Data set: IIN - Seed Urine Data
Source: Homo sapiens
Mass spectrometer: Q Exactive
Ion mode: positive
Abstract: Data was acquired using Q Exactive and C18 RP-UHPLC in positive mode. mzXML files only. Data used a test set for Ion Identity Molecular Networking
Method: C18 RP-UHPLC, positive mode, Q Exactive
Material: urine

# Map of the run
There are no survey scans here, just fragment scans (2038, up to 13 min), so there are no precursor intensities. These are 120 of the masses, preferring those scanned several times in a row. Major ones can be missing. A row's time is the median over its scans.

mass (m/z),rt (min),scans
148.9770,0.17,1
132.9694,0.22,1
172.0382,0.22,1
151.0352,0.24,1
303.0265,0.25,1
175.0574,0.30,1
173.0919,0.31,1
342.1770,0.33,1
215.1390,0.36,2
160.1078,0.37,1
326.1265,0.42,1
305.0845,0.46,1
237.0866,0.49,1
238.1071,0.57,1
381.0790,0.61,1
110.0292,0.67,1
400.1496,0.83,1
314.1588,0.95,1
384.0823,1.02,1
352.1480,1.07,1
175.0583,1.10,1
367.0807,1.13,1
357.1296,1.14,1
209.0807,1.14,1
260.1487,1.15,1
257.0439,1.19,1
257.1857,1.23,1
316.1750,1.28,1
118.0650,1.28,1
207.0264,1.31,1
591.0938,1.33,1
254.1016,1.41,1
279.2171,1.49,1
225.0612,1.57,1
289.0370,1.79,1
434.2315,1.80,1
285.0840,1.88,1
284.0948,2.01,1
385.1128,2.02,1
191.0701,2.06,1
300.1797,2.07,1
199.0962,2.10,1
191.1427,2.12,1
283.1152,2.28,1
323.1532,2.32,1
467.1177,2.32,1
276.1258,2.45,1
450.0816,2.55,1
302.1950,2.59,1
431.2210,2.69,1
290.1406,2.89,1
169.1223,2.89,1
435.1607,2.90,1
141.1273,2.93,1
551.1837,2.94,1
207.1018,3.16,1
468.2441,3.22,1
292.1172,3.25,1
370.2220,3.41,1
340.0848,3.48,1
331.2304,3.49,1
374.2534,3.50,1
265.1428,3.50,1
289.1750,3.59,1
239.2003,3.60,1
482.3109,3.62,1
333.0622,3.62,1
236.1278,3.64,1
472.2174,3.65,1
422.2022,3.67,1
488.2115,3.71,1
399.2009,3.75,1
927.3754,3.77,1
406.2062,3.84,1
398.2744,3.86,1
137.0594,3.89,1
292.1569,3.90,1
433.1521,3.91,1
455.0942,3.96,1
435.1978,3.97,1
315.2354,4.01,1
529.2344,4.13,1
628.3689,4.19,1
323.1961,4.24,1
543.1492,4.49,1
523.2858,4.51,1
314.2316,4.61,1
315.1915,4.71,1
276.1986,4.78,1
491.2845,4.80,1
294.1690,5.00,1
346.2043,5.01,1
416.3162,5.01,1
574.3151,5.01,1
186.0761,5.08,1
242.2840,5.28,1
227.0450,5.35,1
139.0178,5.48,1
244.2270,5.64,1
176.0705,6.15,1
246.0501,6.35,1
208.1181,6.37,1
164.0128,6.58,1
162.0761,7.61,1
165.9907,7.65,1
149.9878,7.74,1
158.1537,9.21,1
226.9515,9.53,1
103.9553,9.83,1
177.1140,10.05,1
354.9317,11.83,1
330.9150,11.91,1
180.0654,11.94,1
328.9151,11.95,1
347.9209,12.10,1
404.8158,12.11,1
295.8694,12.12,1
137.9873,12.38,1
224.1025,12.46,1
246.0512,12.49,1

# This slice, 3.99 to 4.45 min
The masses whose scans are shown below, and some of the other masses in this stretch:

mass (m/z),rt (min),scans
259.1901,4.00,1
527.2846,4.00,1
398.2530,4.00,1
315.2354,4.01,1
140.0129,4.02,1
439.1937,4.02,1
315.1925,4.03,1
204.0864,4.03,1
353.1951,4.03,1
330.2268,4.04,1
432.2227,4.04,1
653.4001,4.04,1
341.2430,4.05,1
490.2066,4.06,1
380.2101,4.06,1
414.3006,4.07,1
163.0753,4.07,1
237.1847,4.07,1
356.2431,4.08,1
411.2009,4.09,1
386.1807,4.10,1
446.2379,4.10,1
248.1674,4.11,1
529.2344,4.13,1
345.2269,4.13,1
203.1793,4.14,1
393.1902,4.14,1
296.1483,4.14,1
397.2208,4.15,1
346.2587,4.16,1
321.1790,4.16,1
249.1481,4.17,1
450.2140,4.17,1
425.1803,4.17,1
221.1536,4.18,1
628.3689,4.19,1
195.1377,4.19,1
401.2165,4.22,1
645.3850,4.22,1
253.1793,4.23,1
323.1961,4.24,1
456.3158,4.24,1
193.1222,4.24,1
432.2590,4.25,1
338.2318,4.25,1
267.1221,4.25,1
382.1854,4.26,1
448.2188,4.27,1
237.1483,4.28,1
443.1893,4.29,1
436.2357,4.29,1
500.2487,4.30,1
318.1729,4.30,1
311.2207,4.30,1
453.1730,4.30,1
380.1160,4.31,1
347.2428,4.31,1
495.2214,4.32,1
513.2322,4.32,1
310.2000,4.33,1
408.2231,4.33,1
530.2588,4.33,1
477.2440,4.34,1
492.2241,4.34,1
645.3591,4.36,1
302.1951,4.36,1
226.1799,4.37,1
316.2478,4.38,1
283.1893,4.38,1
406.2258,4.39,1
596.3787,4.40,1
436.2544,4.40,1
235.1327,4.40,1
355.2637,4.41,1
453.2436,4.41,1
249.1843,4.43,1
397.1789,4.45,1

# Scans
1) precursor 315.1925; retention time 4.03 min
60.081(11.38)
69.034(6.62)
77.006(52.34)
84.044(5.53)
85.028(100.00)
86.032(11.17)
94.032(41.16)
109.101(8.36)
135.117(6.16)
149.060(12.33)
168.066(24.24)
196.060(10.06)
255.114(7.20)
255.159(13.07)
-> By mass alone: 168.066 C8H10NO3+, 135.117 C10H15+, 109.101 C8H13+, 85.028 C4H5O2+, 84.044 C4H6NO+, 69.034 C4H5O+, 60.081 C3H10N+.

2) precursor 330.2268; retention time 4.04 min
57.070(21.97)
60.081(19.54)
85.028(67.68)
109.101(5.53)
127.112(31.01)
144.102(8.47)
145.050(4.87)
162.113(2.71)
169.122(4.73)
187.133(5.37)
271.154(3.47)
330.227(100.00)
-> Lipid: CAR 10:1;O (C17H31NO5, [M+H]+).
Peak assignments: 57.070 C4H9+ | 60.081 C3H10N+ | 85.028 C4H5O2+ | 109.101 C8H13+ | 127.112 C8H15O+ | 144.102 C7H14NO2+ | 145.050 C6H9O4+ | 162.113 C7H16NO3+ | 169.122 C10H17O2+ | 187.133 C10H19O3+ | 271.154 C14H23O5+ loss of C3H9N | 330.227 C17H32NO5+ precursor

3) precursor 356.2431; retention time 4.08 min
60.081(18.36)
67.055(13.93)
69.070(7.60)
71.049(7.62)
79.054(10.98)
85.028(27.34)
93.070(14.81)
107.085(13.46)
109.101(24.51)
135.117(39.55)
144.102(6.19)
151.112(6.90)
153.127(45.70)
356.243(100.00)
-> acylcarnitine; CAR 12:2;O; C19H33NO5; [M+H]+.
Peak assignments: 60.081 C3H10N+ | 67.055 C5H7+ | 69.070 C5H9+ | 71.049 C4H7O+ | 79.054 C6H7+ | 85.028 C4H5O2+ | 93.070 C7H9+ | 107.085 C8H11+ | 109.101 C8H13+ | 135.117 C10H15+ | 144.102 C7H14NO2+ | 151.112 C10H15O+ | 153.127 C10H17O+ | 356.243 C19H34NO5+ precursor

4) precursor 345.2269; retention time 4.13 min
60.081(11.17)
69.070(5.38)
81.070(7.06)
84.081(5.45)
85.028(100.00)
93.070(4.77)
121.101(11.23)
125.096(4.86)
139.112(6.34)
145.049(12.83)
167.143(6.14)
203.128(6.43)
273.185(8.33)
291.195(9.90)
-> C18H33O6+; most likely C18H32O6 as [M+H]+. No structure assigned. (p = 0.80).
Candidates for C18H32O6 [M+H]+, with the chance of each: delta14-10-PhytoF, CCC(O)C=CC1OC(C(O)CCCCCCCC(=O)O)CC1O 14% | not listed 86%
Peak assignments: 69.070 C5H9+ | 81.070 C6H9+ | 85.028 C4H5O2+ | 93.070 C7H9+ | 121.101 C9H13+ | 125.096 C8H13O+ | 139.112 C9H15O+ | 145.049 C6H9O4+ | 167.143 C11H19O+ | 203.128 C10H19O4+ | 273.185 C18H25O2+ | 291.195 C18H27O3+ loss of 3 H2O

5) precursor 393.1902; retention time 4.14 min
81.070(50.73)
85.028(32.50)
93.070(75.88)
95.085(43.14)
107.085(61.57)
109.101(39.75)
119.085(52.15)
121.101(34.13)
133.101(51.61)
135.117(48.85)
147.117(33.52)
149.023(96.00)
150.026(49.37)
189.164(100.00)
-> Formula candidates: C21H29O7+ 0.82. If right, neutral C21H28O7, [M+H]+. Assuming C21H29O7+: assigned product ions: 189.164 C14H21+, 149.023 C8H5O3+, 147.117 C11H15+, 135.117 C10H15+, 133.101 C10H13+, 121.101 C9H13+, 119.085 C9H11+, 109.101 C8H13+, 107.085 C8H11+, 95.085 C7H11+, 93.070 C7H9+, 85.028 C4H5O2+, 81.070 C6H9+.

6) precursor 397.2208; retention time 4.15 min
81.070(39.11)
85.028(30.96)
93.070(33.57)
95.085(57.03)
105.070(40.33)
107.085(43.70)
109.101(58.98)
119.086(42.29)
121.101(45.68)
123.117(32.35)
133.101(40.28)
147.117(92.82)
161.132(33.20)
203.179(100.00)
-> By mass alone: 161.132 C12H17+, 147.117 C11H15+, 133.101 C10H13+, 123.117 C9H15+, 121.101 C9H13+, 119.086 C9H11+, 109.101 C8H13+, 107.085 C8H11+, 105.070 C8H9+, 95.085 C7H11+, 93.070 C7H9+, 85.028 C4H5O2+, 81.070 C6H9+.

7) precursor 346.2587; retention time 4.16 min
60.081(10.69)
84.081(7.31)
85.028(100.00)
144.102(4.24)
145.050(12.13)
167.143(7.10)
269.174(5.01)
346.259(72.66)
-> CAR 11:0;O, C18H35NO5, [M+H]+; acylcarnitine by its class-specific fragments.
Peak assignments: 60.081 C3H10N+ | 84.081 C5H10N+ | 85.028 C4H5O2+ | 144.102 C7H14NO2+ | 145.050 C6H9O4+ | 167.143 C11H19O+ | 269.174 C15H25O4+ | 346.259 C18H36NO5+ precursor

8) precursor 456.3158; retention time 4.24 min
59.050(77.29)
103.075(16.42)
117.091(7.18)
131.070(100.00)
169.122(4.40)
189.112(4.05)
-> C21H46NO9+; most likely C21H42O9 as [M+NH4]+. No structure assigned. (p = 0.99). Likely class: Organooxygen compounds.
Candidates for C21H42O9 [M+NH4]+, with the chance of each: CC(O)COC(C)COC(C)COC(C)COC(C)COC(C)COC(C)C(=O)O (in silico) 15% | CC(O)COC(C)COC(C)COC(C)COC(C)COC(C)COCCC(=O)O 5% | not listed 80%
Peak assignments: 59.050 C3H7O+ | 103.075 C5H11O2+ | 117.091 C6H13O2+ | 131.070 C6H11O3+ | 169.122 C10H17O2+ | 189.112 C9H17O4+

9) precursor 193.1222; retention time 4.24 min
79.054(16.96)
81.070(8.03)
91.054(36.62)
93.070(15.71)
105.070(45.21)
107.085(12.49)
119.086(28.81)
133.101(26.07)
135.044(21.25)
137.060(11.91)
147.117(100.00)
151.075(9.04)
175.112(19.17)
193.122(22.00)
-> Composition C12H17O2+; not identified further. (p = 1.00).
Peak assignments: 79.054 C6H7+ | 81.070 C6H9+ | 91.054 C7H7+ | 93.070 C7H9+ | 105.070 C8H9+ loss of C4H8O2 | 107.085 C8H11+ loss of C4H6O2 | 119.086 C9H11+ loss of C3H6O2 | 133.101 C10H13+ loss of C2H4O2 | 135.044 C8H7O2+ loss of C4H10 | 137.060 C8H9O2+ loss of C4H8 | 147.117 C11H15+ loss of CH2O2 | 151.075 C9H11O2+ loss of C3H6 | 175.112 C12H15O+ loss of H2O | 193.122 C12H17O2+ precursor

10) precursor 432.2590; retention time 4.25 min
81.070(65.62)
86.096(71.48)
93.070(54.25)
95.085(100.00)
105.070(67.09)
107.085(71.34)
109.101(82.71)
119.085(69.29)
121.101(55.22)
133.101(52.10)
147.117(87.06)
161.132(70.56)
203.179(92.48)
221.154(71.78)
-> Composition C21H38NO8+; not identified further. (p = 0.99).
Peak assignments: 81.070 C6H9+ | 93.070 C7H9+ | 95.085 C7H11+ | 105.070 C8H9+ | 107.085 C8H11+ | 109.101 C8H13+ | 119.085 C9H11+ | 121.101 C9H13+ | 133.101 C10H13+ | 147.117 C11H15+ | 161.132 C12H17+ | 203.179 C15H23+ | 221.154 C14H21O2+

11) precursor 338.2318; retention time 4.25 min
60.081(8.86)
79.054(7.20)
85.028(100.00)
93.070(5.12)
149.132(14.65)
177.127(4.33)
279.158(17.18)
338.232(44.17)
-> Level 3: CAR 12:3 | C19H31NO4 | [M+H]+.
Peak assignments: 60.081 C3H10N+ | 79.054 C6H7+ | 85.028 C4H5O2+ | 93.070 C7H9+ | 149.132 C11H17+ | 177.127 C12H17O+ | 279.158 C16H23O4+ loss of C3H9N | 338.232 C19H32NO4+ precursor

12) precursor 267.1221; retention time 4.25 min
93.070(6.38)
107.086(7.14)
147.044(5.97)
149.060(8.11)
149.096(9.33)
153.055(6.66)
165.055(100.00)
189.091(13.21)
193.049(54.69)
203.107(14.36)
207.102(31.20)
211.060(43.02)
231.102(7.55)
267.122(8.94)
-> Composition C14H19O5+; not identified further. (p = 1.00).
Peak assignments: 93.070 C7H9+ | 107.086 C8H11+ | 147.044 C9H7O2+ | 149.060 C9H9O2+ | 149.096 C10H13O+ | 153.055 C8H9O3+ | 165.055 C9H9O3+ | 189.091 C12H13O2+ loss of C2H6O3 | 193.049 C10H9O4+ loss of C4H10O | 203.107 C13H15O2+ loss of CH2O2 + H2O | 207.102 C12H15O3+ loss of C2H4O2 | 211.060 C10H11O5+ loss of C4H8 | 231.102 C14H15O3+ loss of 2 H2O | 267.122 C14H19O5+ precursor

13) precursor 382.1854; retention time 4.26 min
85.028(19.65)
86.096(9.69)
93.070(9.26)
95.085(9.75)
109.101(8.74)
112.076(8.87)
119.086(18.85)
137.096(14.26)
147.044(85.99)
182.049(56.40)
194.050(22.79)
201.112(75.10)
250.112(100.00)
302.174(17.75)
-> C19H28NO7+; most likely C19H24O7 as [M+NH4]+. No structure assigned. (p = 0.78).
Peak assignments: 85.028 C4H5O2+ | 93.070 C7H9+ | 95.085 C7H11+ | 109.101 C8H13+ | 119.086 C9H11+ | 137.096 C9H13O+ | 147.044 C9H7O2+ | 201.112 C10H17O4+ | 302.174 C18H24NO3+ loss of CH4O4

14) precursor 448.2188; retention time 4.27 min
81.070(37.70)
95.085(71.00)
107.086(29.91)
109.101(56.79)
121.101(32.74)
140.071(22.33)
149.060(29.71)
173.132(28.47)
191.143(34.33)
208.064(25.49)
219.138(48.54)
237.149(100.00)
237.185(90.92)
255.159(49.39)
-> Composition C20H34NO10+; not identified further. (p = 0.97).
Peak assignments: 81.070 C6H9+ | 95.085 C7H11+ | 107.086 C8H11+ | 109.101 C8H13+ | 121.101 C9H13+ | 149.060 C9H9O2+ | 173.132 C13H17+ | 191.143 C13H19O+ | 219.138 C14H19O2+ | 237.149 C14H21O3+ | 237.185 C15H25O2+ | 255.159 C14H23O4+

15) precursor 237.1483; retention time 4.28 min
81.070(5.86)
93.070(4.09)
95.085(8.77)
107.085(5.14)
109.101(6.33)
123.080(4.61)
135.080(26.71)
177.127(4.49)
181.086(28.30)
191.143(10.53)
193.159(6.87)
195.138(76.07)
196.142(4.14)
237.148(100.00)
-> Composition C14H21O3+; not identified further. (p = 1.00).
Peak assignments: 81.070 C6H9+ | 93.070 C7H9+ | 95.085 C7H11+ | 107.085 C8H11+ | 109.101 C8H13+ | 123.080 C8H11O+ | 135.080 C9H11O+ | 177.127 C12H17O+ loss of C2H4O2 | 181.086 C10H13O3+ loss of C4H8 | 191.143 C13H19O+ loss of CH2O2 | 193.159 C13H21O+ loss of CO2 | 195.138 C12H19O2+ loss of C2H2O | 237.148 C14H21O3+ precursor

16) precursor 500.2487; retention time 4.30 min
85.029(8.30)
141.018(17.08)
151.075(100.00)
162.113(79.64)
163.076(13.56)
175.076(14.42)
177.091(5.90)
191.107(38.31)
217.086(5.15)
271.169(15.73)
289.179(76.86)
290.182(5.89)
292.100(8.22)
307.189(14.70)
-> Composition C24H38NO10+; not identified further. (p = 0.99).
Peak assignments: 85.029 C4H5O2+ | 141.018 C6H5O4+ | 151.075 C9H11O2+ | 162.113 C7H16NO3+ | 163.076 C10H11O2+ | 175.076 C11H11O2+ | 177.091 C11H13O2+ | 191.107 C12H15O2+ | 217.086 C13H13O3+ | 271.169 C18H23O2+ | 289.179 C18H25O3+ | 307.189 C18H27O4+

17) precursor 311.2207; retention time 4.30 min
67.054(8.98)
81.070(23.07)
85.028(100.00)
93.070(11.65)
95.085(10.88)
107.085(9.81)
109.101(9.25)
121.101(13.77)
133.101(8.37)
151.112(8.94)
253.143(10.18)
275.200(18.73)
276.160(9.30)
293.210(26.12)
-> Composition C18H31O4+; not identified further. (p = 0.99).
Peak assignments: 67.054 C5H7+ | 81.070 C6H9+ | 85.028 C4H5O2+ | 93.070 C7H9+ | 95.085 C7H11+ | 107.085 C8H11+ | 109.101 C8H13+ | 121.101 C9H13+ | 133.101 C10H13+ | 151.112 C10H15O+ | 253.143 C14H21O4+ loss of C4H10 | 275.200 C18H27O2+ loss of 2 H2O | 293.210 C18H29O3+ loss of H2O

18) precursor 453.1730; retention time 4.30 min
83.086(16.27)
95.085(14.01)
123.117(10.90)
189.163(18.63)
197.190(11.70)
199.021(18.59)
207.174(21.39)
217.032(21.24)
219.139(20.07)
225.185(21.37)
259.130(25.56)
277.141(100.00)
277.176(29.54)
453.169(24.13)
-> C20H30NaO10+; most likely C20H30O10 as [M+Na]+. No structure assigned. (p = 0.91).
Peak assignments: 83.086 C6H11+ | 95.085 C7H11+ | 123.117 C9H15+ | 189.163 C14H21+ | 197.190 C13H25O+ | 199.021 C6H8NaO6+ | 207.174 C14H23O+ | 217.032 C6H10NaO7+ | 219.139 C14H19O2+ | 225.185 C14H25O2+ | 259.130 C14H20NaO3+ | 277.141 C14H22NaO4+ | 277.176 C15H26NaO3+ | 453.169 C20H30NaO10+ precursor

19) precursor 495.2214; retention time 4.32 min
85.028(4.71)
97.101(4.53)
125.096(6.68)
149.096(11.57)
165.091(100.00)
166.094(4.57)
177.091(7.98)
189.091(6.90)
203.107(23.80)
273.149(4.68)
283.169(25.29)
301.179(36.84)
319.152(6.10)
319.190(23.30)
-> Composition C25H35O10+; not identified further. (p = 0.94).
Peak assignments: 85.028 C4H5O2+ | 97.101 C7H13+ | 125.096 C8H13O+ | 149.096 C10H13O+ | 165.091 C10H13O2+ | 177.091 C11H13O2+ | 189.091 C12H13O2+ | 203.107 C13H15O2+ | 273.149 C17H21O3+ | 283.169 C19H23O2+ | 301.179 C19H25O3+ | 319.190 C19H27O4+

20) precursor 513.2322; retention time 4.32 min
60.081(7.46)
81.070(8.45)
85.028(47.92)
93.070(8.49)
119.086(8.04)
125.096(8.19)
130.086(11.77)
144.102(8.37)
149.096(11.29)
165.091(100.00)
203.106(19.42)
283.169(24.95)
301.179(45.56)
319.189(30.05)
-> C25H37O11+; most likely C25H36O11 as [M+H]+. No structure assigned. (p = 0.80).
Peak assignments: 81.070 C6H9+ | 85.028 C4H5O2+ | 93.070 C7H9+ | 119.086 C9H11+ | 125.096 C8H13O+ | 149.096 C10H13O+ | 165.091 C10H13O2+ | 203.106 C13H15O2+ | 283.169 C19H23O2+ | 301.179 C19H25O3+ | 319.189 C19H27O4+

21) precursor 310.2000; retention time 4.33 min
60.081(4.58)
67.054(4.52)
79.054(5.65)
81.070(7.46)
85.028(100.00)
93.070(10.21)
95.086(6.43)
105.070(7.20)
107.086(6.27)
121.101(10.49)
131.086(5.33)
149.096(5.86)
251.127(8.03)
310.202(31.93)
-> Fragments are those of a acylcarnitine. Mass fits CAR 10:3, C17H27NO4, as [M+H]+. Double-bond position and branching are not determined.
Peak assignments: 60.081 C3H10N+ | 67.054 C5H7+ | 79.054 C6H7+ | 81.070 C6H9+ | 85.028 C4H5O2+ | 93.070 C7H9+ | 95.086 C7H11+ | 105.070 C8H9+ | 107.086 C8H11+ | 121.101 C9H13+ | 131.086 C10H11+ | 149.096 C10H13O+ | 251.127 C14H19O4+ loss of C3H9N | 310.202 C17H28NO4+ precursor

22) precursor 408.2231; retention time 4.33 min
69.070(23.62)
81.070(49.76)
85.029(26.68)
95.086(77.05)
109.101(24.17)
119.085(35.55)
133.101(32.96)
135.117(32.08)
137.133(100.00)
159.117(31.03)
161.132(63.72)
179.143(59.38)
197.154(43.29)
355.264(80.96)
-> C18H34NO9+; most likely C18H30O9 as [M+NH4]+. No structure assigned. (p = 0.93).
Peak assignments: 69.070 C5H9+ | 81.070 C6H9+ | 85.029 C4H5O2+ | 95.086 C7H11+ | 109.101 C8H13+ | 119.085 C9H11+ | 133.101 C10H13+ | 135.117 C10H15+ | 137.133 C10H17+ | 159.117 C12H15+ | 161.132 C12H17+ | 179.143 C12H19O+ | 197.154 C12H21O2+

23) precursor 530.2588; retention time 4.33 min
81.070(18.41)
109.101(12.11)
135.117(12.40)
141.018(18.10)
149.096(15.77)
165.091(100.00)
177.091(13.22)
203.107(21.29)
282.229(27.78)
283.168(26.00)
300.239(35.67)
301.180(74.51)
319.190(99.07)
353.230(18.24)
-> Elutes with scan 20, and together they fit one molecule, C25H36O11, as [M+H]+ there and [M+NH4]+ here. That would make the ion C25H40NO11+.
Peak assignments: 81.070 C6H9+ | 109.101 C8H13+ | 135.117 C10H15+ | 141.018 C6H5O4+ | 149.096 C10H13O+ | 165.091 C10H13O2+ | 177.091 C11H13O2+ | 203.107 C13H15O2+ | 301.180 C19H25O3+ | 319.190 C19H27O4+

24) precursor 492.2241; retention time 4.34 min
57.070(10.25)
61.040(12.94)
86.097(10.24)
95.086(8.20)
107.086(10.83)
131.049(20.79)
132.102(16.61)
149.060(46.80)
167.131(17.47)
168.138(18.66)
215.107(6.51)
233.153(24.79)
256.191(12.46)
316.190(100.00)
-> C25H34NO9+; most likely C25H33NO9 as [M+H]+. No structure assigned. (p = 0.97).
Peak assignments: 57.070 C4H9+ | 86.097 C5H12N+ | 95.086 C7H11+ | 107.086 C8H11+ | 131.049 C9H7O+ | 132.102 C6H14NO2+ | 149.060 C9H9O2+ | 168.138 C10H18NO+ | 215.107 C14H15O2+ | 233.153 C15H21O2+ | 256.191 C14H26NO3+ | 316.190 C19H26NO3+

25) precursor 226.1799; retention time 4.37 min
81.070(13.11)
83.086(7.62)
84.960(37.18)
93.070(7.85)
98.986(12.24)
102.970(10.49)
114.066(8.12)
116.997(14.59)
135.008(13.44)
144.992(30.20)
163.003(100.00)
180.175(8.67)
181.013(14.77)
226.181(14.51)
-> Composition C13H24NO2+; not identified further. Another ion of the same compound would help confirm this. Some main peaks are unassigned, so the spectrum may be mixed.

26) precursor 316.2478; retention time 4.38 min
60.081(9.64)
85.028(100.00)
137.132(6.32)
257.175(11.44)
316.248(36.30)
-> C17H33NO4, seen as [M+H]+: CAR 10:0.
Peak assignments: 60.081 C3H10N+ | 85.028 C4H5O2+ | 257.175 C14H25O4+ loss of C3H9N | 316.248 C17H34NO4+ precursor

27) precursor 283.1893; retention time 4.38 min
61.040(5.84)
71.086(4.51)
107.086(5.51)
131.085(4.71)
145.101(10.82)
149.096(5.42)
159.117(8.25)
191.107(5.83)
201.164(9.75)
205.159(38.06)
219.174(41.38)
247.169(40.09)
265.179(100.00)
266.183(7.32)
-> C16H27O4+; most likely C16H26O4 as [M+H]+. No structure assigned. (p = 0.98).
Peak assignments: 71.086 C5H11+ | 107.086 C8H11+ | 131.085 C10H11+ | 145.101 C11H13+ | 149.096 C10H13O+ | 201.164 C15H21+ | 205.159 C14H21O+ loss of C2H6O3 | 219.174 C15H23O+ loss of CH2O2 + H2O | 247.169 C16H23O2+ loss of 2 H2O | 265.179 C16H25O3+ loss of H2O

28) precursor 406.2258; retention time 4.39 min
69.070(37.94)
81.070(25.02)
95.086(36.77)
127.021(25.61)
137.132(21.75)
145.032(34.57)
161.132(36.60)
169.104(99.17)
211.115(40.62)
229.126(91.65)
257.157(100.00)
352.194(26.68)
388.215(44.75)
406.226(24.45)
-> Level 4: C19H35NO6S | [M+H]+.
Peak assignments: 69.070 C5H9+ | 81.070 C6H9+ | 95.086 C7H11+ | 127.021 C6H7OS+ | 137.132 C10H17+ | 145.032 C6H9O2S+ | 161.132 C12H17+ | 169.104 C10H17S+ | 211.115 C12H19OS+ | 229.126 C12H21O2S+ | 257.157 C14H25O2S+ | 352.194 C19H30NO3S+ loss of 3 H2O | 388.215 C19H34NO5S+ loss of H2O | 406.226 C19H36NO6S+ precursor

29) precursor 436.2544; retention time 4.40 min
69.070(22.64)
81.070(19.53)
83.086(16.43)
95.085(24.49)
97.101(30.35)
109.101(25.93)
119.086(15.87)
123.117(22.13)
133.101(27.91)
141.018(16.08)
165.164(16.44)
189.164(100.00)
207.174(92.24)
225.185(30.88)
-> C20H38NO9+; most likely C20H34O9 as [M+NH4]+. No structure assigned. (p = 0.95).
Peak assignments: 69.070 C5H9+ | 81.070 C6H9+ | 83.086 C6H11+ | 95.085 C7H11+ | 97.101 C7H13+ | 109.101 C8H13+ | 119.086 C9H11+ | 123.117 C9H15+ | 133.101 C10H13+ | 141.018 C6H5O4+ | 165.164 C12H21+ | 189.164 C14H21+ | 207.174 C14H23O+ | 225.185 C14H25O2+

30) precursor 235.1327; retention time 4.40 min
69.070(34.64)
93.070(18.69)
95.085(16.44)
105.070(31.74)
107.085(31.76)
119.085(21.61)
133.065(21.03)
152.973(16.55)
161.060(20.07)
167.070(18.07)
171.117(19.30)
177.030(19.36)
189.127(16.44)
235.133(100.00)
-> Precursor ion composition C14H19O3+; no structure assigned.
Peak assignments: 69.070 C5H9+ | 93.070 C7H9+ | 95.085 C7H11+ | 105.070 C8H9+ | 107.085 C8H11+ | 119.085 C9H11+ | 133.065 C9H9O+ | 161.060 C10H9O2+ loss of C4H10O | 167.070 C9H11O3+ loss of C5H8 | 171.117 C13H15+ loss of CH2O2 + H2O | 189.127 C13H17O+ loss of CH2O2 | 235.133 C14H19O3+ precursor

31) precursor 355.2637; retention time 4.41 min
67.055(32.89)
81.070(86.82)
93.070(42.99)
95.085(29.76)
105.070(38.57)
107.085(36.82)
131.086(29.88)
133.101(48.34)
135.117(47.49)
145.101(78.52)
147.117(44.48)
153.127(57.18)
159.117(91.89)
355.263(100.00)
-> Composition C24H35O2+; not identified further. (p = 0.93).
Peak assignments: 67.055 C5H7+ | 81.070 C6H9+ | 93.070 C7H9+ | 95.085 C7H11+ | 105.070 C8H9+ | 107.085 C8H11+ | 131.086 C10H11+ | 133.101 C10H13+ | 135.117 C10H15+ | 145.101 C11H13+ | 147.117 C11H15+ | 153.127 C10H17O+ | 159.117 C12H15+ | 355.263 C24H35O2+ precursor

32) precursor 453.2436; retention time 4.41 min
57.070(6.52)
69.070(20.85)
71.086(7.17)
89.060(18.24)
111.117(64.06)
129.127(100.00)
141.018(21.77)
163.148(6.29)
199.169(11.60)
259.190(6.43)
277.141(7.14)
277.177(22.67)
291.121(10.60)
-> By mass alone: 163.148 C12H19+, 129.127 C8H17O+, 111.117 C8H15+, 89.060 C4H9O2+, 71.086 C5H11+, 69.070 C5H9+, 57.070 C4H9+.

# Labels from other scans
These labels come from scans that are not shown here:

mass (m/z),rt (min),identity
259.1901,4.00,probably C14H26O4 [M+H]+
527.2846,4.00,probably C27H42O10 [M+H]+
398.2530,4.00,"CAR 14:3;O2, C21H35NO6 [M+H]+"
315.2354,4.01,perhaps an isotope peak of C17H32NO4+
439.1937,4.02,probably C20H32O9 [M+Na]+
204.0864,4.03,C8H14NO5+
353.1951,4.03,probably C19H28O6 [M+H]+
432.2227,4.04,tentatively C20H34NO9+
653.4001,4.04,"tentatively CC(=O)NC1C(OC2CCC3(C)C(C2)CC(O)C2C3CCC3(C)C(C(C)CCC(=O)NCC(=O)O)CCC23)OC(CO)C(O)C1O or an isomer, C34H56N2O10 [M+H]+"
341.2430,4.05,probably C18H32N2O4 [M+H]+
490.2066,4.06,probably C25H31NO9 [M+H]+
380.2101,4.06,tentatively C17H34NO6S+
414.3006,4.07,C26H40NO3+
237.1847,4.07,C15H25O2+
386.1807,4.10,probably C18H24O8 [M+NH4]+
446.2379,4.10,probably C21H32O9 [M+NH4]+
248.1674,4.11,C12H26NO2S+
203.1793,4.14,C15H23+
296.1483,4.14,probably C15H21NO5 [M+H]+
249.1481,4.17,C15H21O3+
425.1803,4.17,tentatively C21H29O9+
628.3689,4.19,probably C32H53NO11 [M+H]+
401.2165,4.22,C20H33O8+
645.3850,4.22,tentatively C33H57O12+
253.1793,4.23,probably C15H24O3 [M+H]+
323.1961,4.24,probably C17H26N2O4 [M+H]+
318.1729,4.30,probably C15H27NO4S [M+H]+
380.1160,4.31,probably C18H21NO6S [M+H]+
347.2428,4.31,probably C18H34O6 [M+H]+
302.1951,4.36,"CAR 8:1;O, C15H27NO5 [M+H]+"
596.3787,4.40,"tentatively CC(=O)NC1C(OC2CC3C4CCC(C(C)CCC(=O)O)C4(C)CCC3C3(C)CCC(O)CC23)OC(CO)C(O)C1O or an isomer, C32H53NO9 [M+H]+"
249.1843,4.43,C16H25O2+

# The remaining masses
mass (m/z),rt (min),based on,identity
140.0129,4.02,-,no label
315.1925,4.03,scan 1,no label
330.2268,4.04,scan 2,"CAR 10:1;O, C17H31NO5 [M+H]+"
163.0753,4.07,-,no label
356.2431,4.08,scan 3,"CAR 12:2;O, C19H33NO5 [M+H]+"
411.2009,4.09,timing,probably [M+H-H2O]+ of the molecule that gives 446.2379 (C21H32O9)
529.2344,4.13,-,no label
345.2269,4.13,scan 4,probably C18H32O6 [M+H]+
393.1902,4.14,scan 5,no label
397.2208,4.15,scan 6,no label
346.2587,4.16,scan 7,"CAR 11:0;O, C18H35NO5 [M+H]+"
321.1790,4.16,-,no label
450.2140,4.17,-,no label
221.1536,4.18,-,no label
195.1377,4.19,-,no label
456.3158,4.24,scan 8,probably C21H42O9 [M+NH4]+
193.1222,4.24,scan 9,C12H17O2+
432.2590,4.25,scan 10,C21H38NO8+
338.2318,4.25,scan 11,"CAR 12:3, C19H31NO4 [M+H]+"
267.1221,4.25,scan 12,C14H19O5+
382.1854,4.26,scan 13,probably C19H24O7 [M+NH4]+
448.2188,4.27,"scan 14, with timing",probably [M+NH4]+ of the molecule that gives 453.1730 (C20H30O10)
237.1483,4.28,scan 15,C14H21O3+
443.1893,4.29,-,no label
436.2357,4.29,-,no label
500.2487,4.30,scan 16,C24H38NO10+
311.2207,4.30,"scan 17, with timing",probably [M+H-2H2O]+ of the molecule that gives 347.2428 (C18H34O6)
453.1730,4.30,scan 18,probably C20H30O10 [M+Na]+
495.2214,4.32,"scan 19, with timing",probably [M+H-H2O]+ of the molecule that gives 513.2322 (C25H36O11)
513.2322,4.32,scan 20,probably C25H36O11 [M+H]+
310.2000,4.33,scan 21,"CAR 10:3, C17H27NO4 [M+H]+"
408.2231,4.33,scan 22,probably C18H30O9 [M+NH4]+
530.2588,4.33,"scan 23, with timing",probably [M+NH4]+ of the molecule that gives 513.2322 (C25H36O11)
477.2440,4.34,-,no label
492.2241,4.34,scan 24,probably C25H33NO9 [M+H]+
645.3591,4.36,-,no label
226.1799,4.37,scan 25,probably C13H24NO2+ (the spectrum may be mixed)
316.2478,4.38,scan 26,"putatively CAR 10:0, C17H33NO4 [M+H]+"
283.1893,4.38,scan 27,probably C16H26O4 [M+H]+
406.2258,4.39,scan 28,probably C19H35NO6S [M+H]+
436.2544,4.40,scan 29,probably C20H34O9 [M+NH4]+
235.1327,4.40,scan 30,C14H19O3+
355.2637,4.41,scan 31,C24H35O2+
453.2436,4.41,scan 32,no label
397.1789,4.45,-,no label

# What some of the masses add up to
- At 4.10 min, 2 masses probably come from one molecule, C21H32O9: 446.2379 [M+NH4]+ and 411.2009 [M+H-H2O]+.
- At 4.30 min, 2 masses probably come from one molecule, C20H30O10: 453.1730 [M+Na]+ and 448.2188 [M+NH4]+.
- At 4.31 min, 2 masses probably come from one molecule, C18H34O6: 347.2428 [M+H]+ and 311.2207 [M+H-2H2O]+.
- At 4.32 min, 3 masses probably come from one molecule, C25H36O11: 513.2322 [M+H]+, 530.2588 [M+NH4]+ and 495.2214 [M+H-H2O]+.